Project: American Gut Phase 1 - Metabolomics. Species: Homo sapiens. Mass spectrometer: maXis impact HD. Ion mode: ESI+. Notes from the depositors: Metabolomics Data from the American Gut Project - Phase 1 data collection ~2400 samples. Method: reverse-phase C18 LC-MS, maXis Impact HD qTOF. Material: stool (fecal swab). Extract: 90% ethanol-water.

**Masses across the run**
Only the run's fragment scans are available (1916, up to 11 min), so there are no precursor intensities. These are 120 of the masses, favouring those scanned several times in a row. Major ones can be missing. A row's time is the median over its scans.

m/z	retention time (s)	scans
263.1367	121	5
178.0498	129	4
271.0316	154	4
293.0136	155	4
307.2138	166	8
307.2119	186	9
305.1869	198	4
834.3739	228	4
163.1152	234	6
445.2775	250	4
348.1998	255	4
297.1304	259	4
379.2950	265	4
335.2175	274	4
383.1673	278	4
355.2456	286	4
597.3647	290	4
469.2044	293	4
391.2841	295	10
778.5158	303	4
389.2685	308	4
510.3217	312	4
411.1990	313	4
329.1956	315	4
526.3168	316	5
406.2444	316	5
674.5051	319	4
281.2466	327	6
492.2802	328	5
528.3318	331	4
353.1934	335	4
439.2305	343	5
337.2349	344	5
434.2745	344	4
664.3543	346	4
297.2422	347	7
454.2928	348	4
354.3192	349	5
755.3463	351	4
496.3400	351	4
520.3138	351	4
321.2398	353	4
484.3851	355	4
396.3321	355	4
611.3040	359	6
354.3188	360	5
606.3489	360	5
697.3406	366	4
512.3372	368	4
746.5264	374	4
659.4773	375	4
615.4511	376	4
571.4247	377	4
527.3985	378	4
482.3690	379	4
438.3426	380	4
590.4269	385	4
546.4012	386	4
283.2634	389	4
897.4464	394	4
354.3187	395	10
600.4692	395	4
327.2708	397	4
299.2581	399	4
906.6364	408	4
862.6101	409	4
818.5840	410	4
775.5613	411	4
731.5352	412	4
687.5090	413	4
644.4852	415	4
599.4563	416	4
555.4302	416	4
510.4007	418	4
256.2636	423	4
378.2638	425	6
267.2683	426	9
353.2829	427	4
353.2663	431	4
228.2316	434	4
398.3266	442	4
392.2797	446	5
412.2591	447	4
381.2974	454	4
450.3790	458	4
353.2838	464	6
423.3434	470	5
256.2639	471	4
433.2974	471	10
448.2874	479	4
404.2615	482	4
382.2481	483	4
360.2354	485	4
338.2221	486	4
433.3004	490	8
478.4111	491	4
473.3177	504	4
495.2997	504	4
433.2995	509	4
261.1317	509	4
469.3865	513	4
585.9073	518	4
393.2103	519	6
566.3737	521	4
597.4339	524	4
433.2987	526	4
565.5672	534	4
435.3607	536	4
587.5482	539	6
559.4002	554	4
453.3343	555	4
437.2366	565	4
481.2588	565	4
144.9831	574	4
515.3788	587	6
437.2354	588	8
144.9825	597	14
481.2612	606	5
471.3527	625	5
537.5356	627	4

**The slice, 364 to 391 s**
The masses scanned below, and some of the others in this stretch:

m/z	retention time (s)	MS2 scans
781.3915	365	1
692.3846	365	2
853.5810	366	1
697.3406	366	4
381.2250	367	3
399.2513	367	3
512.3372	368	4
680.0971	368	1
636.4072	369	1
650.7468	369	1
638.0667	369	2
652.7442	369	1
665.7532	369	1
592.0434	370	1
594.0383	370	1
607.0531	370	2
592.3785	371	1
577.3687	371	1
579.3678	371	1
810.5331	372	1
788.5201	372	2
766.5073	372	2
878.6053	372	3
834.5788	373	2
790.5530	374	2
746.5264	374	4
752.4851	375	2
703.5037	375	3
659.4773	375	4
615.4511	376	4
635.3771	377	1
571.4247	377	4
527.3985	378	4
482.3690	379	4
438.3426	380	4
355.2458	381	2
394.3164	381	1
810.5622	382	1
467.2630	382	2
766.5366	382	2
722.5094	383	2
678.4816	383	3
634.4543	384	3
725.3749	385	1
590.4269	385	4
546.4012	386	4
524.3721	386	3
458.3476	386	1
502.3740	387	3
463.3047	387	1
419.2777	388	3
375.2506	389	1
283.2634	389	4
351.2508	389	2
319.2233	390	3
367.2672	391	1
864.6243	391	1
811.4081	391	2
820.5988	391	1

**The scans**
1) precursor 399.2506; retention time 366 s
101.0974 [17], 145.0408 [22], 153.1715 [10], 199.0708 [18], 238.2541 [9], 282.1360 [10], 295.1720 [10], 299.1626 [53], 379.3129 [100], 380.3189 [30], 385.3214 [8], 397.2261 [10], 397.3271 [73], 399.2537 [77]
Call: No formula scored well. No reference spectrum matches.

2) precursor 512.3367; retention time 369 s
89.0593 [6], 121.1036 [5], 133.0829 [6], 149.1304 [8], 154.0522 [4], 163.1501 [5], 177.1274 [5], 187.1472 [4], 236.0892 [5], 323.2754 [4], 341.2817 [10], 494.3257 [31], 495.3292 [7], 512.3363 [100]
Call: Best ion formula, uncertain: C31H46NO5+.
Peak formulas, by exact mass: 177.1274: C12H17O+; 187.1472: C14H19+; 341.2817: C24H37O+ (C7H9NO4 lost); 494.3257: C31H44NO4+ (H2O lost); 512.3363: C31H46NO5+ precursor

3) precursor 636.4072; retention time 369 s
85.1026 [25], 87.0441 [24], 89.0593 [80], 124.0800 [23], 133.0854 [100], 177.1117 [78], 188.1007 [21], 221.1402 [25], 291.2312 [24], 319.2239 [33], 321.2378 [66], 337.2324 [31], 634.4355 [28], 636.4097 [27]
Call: Low-mass fragments fit 89.0593 C4H9O2+, 87.0441 C4H7O2+. No formula scored well. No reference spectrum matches.

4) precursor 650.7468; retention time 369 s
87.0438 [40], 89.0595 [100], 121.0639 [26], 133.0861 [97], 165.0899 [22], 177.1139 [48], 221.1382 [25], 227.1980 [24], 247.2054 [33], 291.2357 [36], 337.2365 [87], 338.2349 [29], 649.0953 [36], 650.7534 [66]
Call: Low-mass fragments fit 133.0861 C6H13O3+, 89.0595 C4H9O2+, 87.0438 C4H7O2+. No formula scored well. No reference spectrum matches.

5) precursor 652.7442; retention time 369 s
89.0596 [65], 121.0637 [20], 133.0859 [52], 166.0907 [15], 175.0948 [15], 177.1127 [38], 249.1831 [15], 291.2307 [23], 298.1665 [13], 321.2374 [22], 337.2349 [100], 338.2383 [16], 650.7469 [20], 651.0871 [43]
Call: Low-mass fragments fit 133.0859 C6H13O3+, 89.0596 C4H9O2+. No formula scored well. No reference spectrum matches.

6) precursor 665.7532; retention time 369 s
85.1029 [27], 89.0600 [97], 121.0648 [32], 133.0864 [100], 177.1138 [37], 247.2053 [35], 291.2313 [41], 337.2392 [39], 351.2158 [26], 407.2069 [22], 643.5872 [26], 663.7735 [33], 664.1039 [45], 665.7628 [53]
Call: Low-mass fragments fit 133.0864 C6H13O3+, 121.0648 C8H9O+, 89.0600 C4H9O2+. No formula scored well. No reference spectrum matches.

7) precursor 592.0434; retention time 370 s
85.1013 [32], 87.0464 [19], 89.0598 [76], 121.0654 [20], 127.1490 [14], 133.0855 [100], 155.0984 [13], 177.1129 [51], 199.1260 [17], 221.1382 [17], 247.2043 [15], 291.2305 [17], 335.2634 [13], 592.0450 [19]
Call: Low-mass fragments fit 121.0654 C8H9O+, 89.0598 C4H9O2+, 85.1013 C6H13+. No formula scored well. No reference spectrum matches.

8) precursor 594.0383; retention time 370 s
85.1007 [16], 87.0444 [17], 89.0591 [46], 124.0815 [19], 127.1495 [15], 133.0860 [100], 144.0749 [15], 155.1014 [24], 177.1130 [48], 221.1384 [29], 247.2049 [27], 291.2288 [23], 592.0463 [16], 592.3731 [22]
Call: Low-mass fragments fit 133.0860 C6H13O3+, 89.0591 C4H9O2+, 87.0444 C4H7O2+, 85.1007 C6H13+. No formula scored well. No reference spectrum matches.

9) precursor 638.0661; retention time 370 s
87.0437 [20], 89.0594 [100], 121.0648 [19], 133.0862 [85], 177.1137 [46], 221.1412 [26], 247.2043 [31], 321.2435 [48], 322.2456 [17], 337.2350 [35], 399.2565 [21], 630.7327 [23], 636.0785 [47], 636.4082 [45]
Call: Low-mass fragments fit 133.0862 C6H13O3+, 121.0648 C8H9O+, 89.0594 C4H9O2+, 87.0437 C4H7O2+. No formula scored well. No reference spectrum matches.

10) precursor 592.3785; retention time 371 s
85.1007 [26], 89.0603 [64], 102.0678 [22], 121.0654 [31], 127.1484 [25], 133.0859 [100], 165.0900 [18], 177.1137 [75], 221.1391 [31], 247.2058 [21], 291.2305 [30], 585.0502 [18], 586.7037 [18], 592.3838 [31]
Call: Low-mass fragments fit 133.0859 C6H13O3+, 127.1484 C9H19+, 121.0654 C8H9O+, 89.0603 C4H9O2+, 85.1007 C6H13+. No formula scored well. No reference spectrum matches.

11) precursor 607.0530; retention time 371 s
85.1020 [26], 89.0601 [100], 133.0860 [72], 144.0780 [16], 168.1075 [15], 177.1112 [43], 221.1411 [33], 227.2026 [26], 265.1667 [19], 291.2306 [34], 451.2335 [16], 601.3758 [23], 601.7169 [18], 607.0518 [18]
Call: Low-mass fragments fit 133.0860 C6H13O3+, 89.0601 C4H9O2+, 85.1020 C6H13+. No formula scored well. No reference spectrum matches.

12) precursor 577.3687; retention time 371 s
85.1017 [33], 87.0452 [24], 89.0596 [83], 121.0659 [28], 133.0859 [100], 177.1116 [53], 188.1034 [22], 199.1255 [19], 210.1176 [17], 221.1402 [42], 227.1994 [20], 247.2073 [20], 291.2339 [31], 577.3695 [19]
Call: Best ion formula, uncertain: C28H58KO9+. This scan alone may not settle the call.

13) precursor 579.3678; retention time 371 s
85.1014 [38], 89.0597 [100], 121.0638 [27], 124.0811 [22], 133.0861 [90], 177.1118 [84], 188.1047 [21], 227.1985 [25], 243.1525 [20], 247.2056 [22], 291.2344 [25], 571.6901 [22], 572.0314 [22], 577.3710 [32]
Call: Low-mass fragments fit 133.0861 C6H13O3+, 89.0597 C4H9O2+, 85.1014 C6H13+. No formula scored well. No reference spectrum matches.

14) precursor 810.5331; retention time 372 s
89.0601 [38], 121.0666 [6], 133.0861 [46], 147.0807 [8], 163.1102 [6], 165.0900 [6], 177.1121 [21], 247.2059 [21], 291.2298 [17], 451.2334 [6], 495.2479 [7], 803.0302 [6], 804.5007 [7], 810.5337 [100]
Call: Low-mass fragments fit 133.0861 C6H13O3+, 89.0601 C4H9O2+. No formula scored well. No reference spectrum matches.

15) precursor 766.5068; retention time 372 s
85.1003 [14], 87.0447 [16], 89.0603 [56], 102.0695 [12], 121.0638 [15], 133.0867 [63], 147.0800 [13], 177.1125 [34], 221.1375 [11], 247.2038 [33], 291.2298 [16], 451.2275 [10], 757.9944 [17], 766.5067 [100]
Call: Low-mass fragments fit 89.0603 C4H9O2+, 87.0447 C4H7O2+, 85.1003 C6H13+. No formula scored well. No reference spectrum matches.

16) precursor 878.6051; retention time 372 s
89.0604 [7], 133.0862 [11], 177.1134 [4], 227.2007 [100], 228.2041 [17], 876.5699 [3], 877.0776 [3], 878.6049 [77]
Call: Likely CCCCCCCCCCCC(=O)OCCOCCOCCOCCOCCOCCOCCOCCOCCOCCOCCOCCOCCOCCOCCO or a close isomer (C42H84O17, [M+NH4]+). Class: Fatty Acyls.
Peak formulas, by exact mass: 89.0604: C4H9O2+; 133.0862: C6H13O3+; 227.2007: C14H27O2+; 878.6049: C42H88NO17+ precursor

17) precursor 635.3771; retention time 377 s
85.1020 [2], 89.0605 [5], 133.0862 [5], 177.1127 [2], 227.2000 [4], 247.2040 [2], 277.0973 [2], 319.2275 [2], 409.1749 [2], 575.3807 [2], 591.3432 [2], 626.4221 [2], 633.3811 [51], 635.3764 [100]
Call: Low-mass fragments fit 133.0862 C6H13O3+, 89.0605 C4H9O2+. No formula scored well. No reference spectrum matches.

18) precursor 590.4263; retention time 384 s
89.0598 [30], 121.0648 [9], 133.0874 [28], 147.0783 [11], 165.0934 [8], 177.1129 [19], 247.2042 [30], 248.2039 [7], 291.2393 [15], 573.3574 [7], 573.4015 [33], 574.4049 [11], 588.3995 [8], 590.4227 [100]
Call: Ion formula C31H60NO9+; adduct and structure open. Class: Phenol ethers.
Peak formulas, by exact mass: 121.0648: C8H9O+; 247.2042: C17H27O+; 573.4015: C31H57O9+ (NH3 lost); 590.4227: C31H60NO9+ precursor

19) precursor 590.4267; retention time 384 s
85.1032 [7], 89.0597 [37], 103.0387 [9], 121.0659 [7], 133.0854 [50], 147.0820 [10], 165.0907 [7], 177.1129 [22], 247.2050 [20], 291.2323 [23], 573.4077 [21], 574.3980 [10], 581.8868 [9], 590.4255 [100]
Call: [M+NH4]+ of C31H56O9, probably CCCCCCCCCc1ccc(OCCOCCOCCOCCOCCOCCOCCOCCO)cc1.
Peak formulas, by exact mass: 103.0387: C4H7O3+; 165.0907: C10H13O2+; 247.2050: C17H27O+ from *CCOc1ccc(CCCCCCCCC)cc1; 291.2323: C19H31O2+ from *CCOCCOc1ccc(CCCCCCCCC)cc1; 590.4255: C31H60NO9+ precursor
Structure candidates for C31H56O9 [M+NH4]+, most likely first: CCCCCCCCCc1ccc(OCCOCCOCCOCCOCCOCCOCCOCCO)cc1: 71%; none of these: 29%

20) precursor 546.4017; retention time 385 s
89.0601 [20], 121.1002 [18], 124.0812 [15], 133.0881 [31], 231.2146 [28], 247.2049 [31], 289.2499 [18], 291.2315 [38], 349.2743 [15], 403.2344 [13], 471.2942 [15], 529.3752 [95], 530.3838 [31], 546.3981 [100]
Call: Best ion formula, uncertain: C29H56NO8+.
Peak formulas, by exact mass: 121.1002: C9H13+; 247.2049: C17H27O+; 291.2315: C19H31O2+; 403.2344: C20H35O8+ (C9H21N lost); 529.3752: C29H53O8+ (NH3 lost); 546.3981: C29H56NO8+ precursor

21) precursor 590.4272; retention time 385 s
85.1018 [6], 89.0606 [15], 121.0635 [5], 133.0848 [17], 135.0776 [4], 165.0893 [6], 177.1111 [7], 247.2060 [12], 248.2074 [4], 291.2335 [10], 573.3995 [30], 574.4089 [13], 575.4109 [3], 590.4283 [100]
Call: C31H60NO9+; most likely C31H56O9 as [M+NH4]+. No structure assigned.
Peak formulas, by exact mass: 85.1018: C6H13+; 247.2060: C17H27O+; 573.3995: C31H57O9+ (NH3 lost); 590.4283: C31H60NO9+ precursor
Structure candidates for C31H56O9 [M+NH4]+, most likely first: CCCCCCC(C)(C)c1ccc(OCCOCCOCCOCCOCCOCCOCCOCCO)cc1: 19%; CCCCCCCCCc1ccc(OCCOCCOCCOCCOCCOCCOCCOCCO)cc1: 18%; none of these: 63%

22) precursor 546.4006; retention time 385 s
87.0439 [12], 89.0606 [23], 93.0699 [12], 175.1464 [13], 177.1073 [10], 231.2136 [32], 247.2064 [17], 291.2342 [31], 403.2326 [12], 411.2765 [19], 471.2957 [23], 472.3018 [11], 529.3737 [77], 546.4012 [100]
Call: Ion formula C29H56NO8+; adduct and structure open. This scan alone may not settle the call.

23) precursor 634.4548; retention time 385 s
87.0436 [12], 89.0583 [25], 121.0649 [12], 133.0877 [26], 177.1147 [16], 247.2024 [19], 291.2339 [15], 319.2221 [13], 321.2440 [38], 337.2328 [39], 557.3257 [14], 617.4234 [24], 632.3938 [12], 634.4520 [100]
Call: Best ion formula, uncertain: C33H64NO10+.

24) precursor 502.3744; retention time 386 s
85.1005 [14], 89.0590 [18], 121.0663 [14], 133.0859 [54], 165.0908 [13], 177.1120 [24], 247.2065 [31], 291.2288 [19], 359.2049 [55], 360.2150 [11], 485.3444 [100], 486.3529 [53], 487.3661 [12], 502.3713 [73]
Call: C27H52NO7+; most likely C27H48O7 as [M+NH4]+. No structure assigned.
Peak formulas, by exact mass: 85.1005: C6H13+; 165.0908: C10H13O2+; 247.2065: C17H27O+; 359.2049: C18H31O7+ (C9H21N lost); 485.3444: C27H49O7+ (NH3 lost); 502.3713: C27H52NO7+ precursor
Structure candidates for C27H48O7 [M+NH4]+, most likely first: CCCCCCC(C)(C)c1ccc(OCCOCCOCCOCCOCCOCCO)cc1: 50%; none of these: 50%

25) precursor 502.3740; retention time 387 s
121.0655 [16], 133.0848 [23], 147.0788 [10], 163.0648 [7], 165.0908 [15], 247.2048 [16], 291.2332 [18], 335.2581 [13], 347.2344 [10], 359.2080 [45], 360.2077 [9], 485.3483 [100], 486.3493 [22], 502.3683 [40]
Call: C27H52NO7+; most likely C27H48O7 as [M+NH4]+. No structure assigned.
Peak formulas, by exact mass: 121.0655: C8H9O+; 165.0908: C10H13O2+; 247.2048: C17H27O+; 485.3483: C27H49O7+ (NH3 lost); 502.3683: C27H52NO7+ precursor
Structure candidates for C27H48O7 [M+NH4]+, most likely first: CCCCCCC(C)(C)c1ccc(OCCOCCOCCOCCOCCOCCO)cc1: 50%; none of these: 50%

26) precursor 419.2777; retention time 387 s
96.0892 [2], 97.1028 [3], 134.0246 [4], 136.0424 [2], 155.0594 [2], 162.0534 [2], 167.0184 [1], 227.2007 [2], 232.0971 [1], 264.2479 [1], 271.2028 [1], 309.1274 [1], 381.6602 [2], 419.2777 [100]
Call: Best ion formula, uncertain: C23H40NaO5+. Another ion of the same compound would help confirm this.

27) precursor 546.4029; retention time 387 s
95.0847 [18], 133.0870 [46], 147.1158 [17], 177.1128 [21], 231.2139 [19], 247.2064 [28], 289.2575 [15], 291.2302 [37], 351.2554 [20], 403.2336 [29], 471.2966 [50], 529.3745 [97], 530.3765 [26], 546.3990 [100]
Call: C29H56NO8+; most likely C29H52O8 as [M+NH4]+. No structure assigned. This scan alone may not settle the call.
Peak formulas, by exact mass: 95.0847: C7H11+; 147.1158: C11H15+; 247.2064: C17H27O+; 291.2302: C19H31O2+; 403.2336: C20H35O8+ (C9H21N lost); 529.3745: C29H53O8+ (NH3 lost); 546.3990: C29H56NO8+ precursor
Structure candidates for C29H52O8 [M+NH4]+, most likely first: CCCCCCCCCc1ccc(OCCOCCOCCOCCOCCOCCOCCO)cc1: 31%; CCCCCCCCCc1ccccc1OCCOCCOCCOCCOCCOCCOCCO: 4%; none of these: 65%

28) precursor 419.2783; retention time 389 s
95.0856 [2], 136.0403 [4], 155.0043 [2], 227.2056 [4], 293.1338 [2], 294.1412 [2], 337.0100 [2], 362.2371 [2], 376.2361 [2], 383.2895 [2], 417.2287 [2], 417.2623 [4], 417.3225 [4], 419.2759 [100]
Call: Best ion formula, uncertain: C23H40NaO5+. Another ion of the same compound would help confirm this.

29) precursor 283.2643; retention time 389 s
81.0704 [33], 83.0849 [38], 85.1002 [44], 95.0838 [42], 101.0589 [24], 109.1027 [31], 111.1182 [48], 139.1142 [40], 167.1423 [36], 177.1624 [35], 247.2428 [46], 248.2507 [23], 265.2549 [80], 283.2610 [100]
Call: Ion formula C18H35O2+; adduct and structure open.

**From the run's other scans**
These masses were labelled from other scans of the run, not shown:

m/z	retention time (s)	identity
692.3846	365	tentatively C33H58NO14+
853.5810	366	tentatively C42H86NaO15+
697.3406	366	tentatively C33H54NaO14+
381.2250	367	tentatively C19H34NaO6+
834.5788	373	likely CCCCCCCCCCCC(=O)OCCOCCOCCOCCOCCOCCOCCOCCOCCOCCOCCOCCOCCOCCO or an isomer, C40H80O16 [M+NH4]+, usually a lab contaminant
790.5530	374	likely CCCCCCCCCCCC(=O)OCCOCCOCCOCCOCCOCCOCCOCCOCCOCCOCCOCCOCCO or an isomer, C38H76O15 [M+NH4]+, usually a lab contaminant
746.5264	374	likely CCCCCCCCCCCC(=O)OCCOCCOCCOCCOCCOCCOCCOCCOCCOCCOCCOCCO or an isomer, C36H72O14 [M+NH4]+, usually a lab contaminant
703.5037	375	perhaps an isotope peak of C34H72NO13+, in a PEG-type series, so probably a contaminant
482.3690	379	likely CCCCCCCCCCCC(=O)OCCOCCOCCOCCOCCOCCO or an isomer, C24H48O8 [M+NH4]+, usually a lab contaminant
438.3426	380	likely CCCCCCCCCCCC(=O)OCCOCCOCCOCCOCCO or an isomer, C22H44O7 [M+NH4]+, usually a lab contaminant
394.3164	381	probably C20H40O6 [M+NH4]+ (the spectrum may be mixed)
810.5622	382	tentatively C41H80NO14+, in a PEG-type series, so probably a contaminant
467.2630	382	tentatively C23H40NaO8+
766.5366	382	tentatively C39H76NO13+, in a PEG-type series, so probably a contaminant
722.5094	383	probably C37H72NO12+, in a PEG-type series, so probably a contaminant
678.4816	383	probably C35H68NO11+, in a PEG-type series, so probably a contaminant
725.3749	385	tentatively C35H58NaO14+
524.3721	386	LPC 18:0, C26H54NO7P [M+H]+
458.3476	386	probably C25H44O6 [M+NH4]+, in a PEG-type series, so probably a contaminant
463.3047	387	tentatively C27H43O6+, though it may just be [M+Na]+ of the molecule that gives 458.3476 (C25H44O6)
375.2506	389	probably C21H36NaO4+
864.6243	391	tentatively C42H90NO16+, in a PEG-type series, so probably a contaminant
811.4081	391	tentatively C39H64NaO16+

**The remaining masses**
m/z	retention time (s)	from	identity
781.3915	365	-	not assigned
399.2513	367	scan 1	not assigned
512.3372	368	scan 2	tentatively C31H46NO5+
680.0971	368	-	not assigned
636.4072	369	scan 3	not assigned
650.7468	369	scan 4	not assigned
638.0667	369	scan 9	not assigned
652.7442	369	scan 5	not assigned
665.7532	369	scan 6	not assigned
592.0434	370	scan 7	not assigned
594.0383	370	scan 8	not assigned
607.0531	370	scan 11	not assigned
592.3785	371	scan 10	not assigned
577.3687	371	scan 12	tentatively C28H58KO9+
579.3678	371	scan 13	not assigned
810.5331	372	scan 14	not assigned
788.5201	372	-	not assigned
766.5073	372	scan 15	not assigned
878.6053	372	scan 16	likely CCCCCCCCCCCC(=O)OCCOCCOCCOCCOCCOCCOCCOCCOCCOCCOCCOCCOCCOCCOCCO or an isomer, C42H84O17 [M+NH4]+, usually a lab contaminant
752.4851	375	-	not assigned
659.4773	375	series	probably an ethoxylated polymer, one of a series with steps of C2H4O
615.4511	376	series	probably an ethoxylated polymer, one of a series with steps of C2H4O
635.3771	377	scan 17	not assigned
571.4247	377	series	probably an ethoxylated polymer, one of a series with steps of C2H4O
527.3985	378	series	probably an ethoxylated polymer, one of a series with steps of C2H4O
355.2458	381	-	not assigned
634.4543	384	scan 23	tentatively C33H64NO10+, in a PEG-type series, so probably a contaminant
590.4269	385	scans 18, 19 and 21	likely CCCCCCCCCc1ccc(OCCOCCOCCOCCOCCOCCOCCOCCO)cc1, C31H56O9 [M+NH4]+, usually a lab contaminant
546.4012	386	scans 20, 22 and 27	probably C29H52O8 [M+NH4]+, in a PEG-type series, so probably a contaminant
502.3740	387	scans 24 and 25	probably C27H48O7 [M+NH4]+, in a PEG-type series, so probably a contaminant
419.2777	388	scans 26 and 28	tentatively C23H40NaO5+
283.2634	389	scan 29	probably C18H35O2+
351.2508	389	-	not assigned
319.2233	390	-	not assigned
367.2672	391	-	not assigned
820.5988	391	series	probably an ethoxylated polymer, one of a series with steps of C2H4O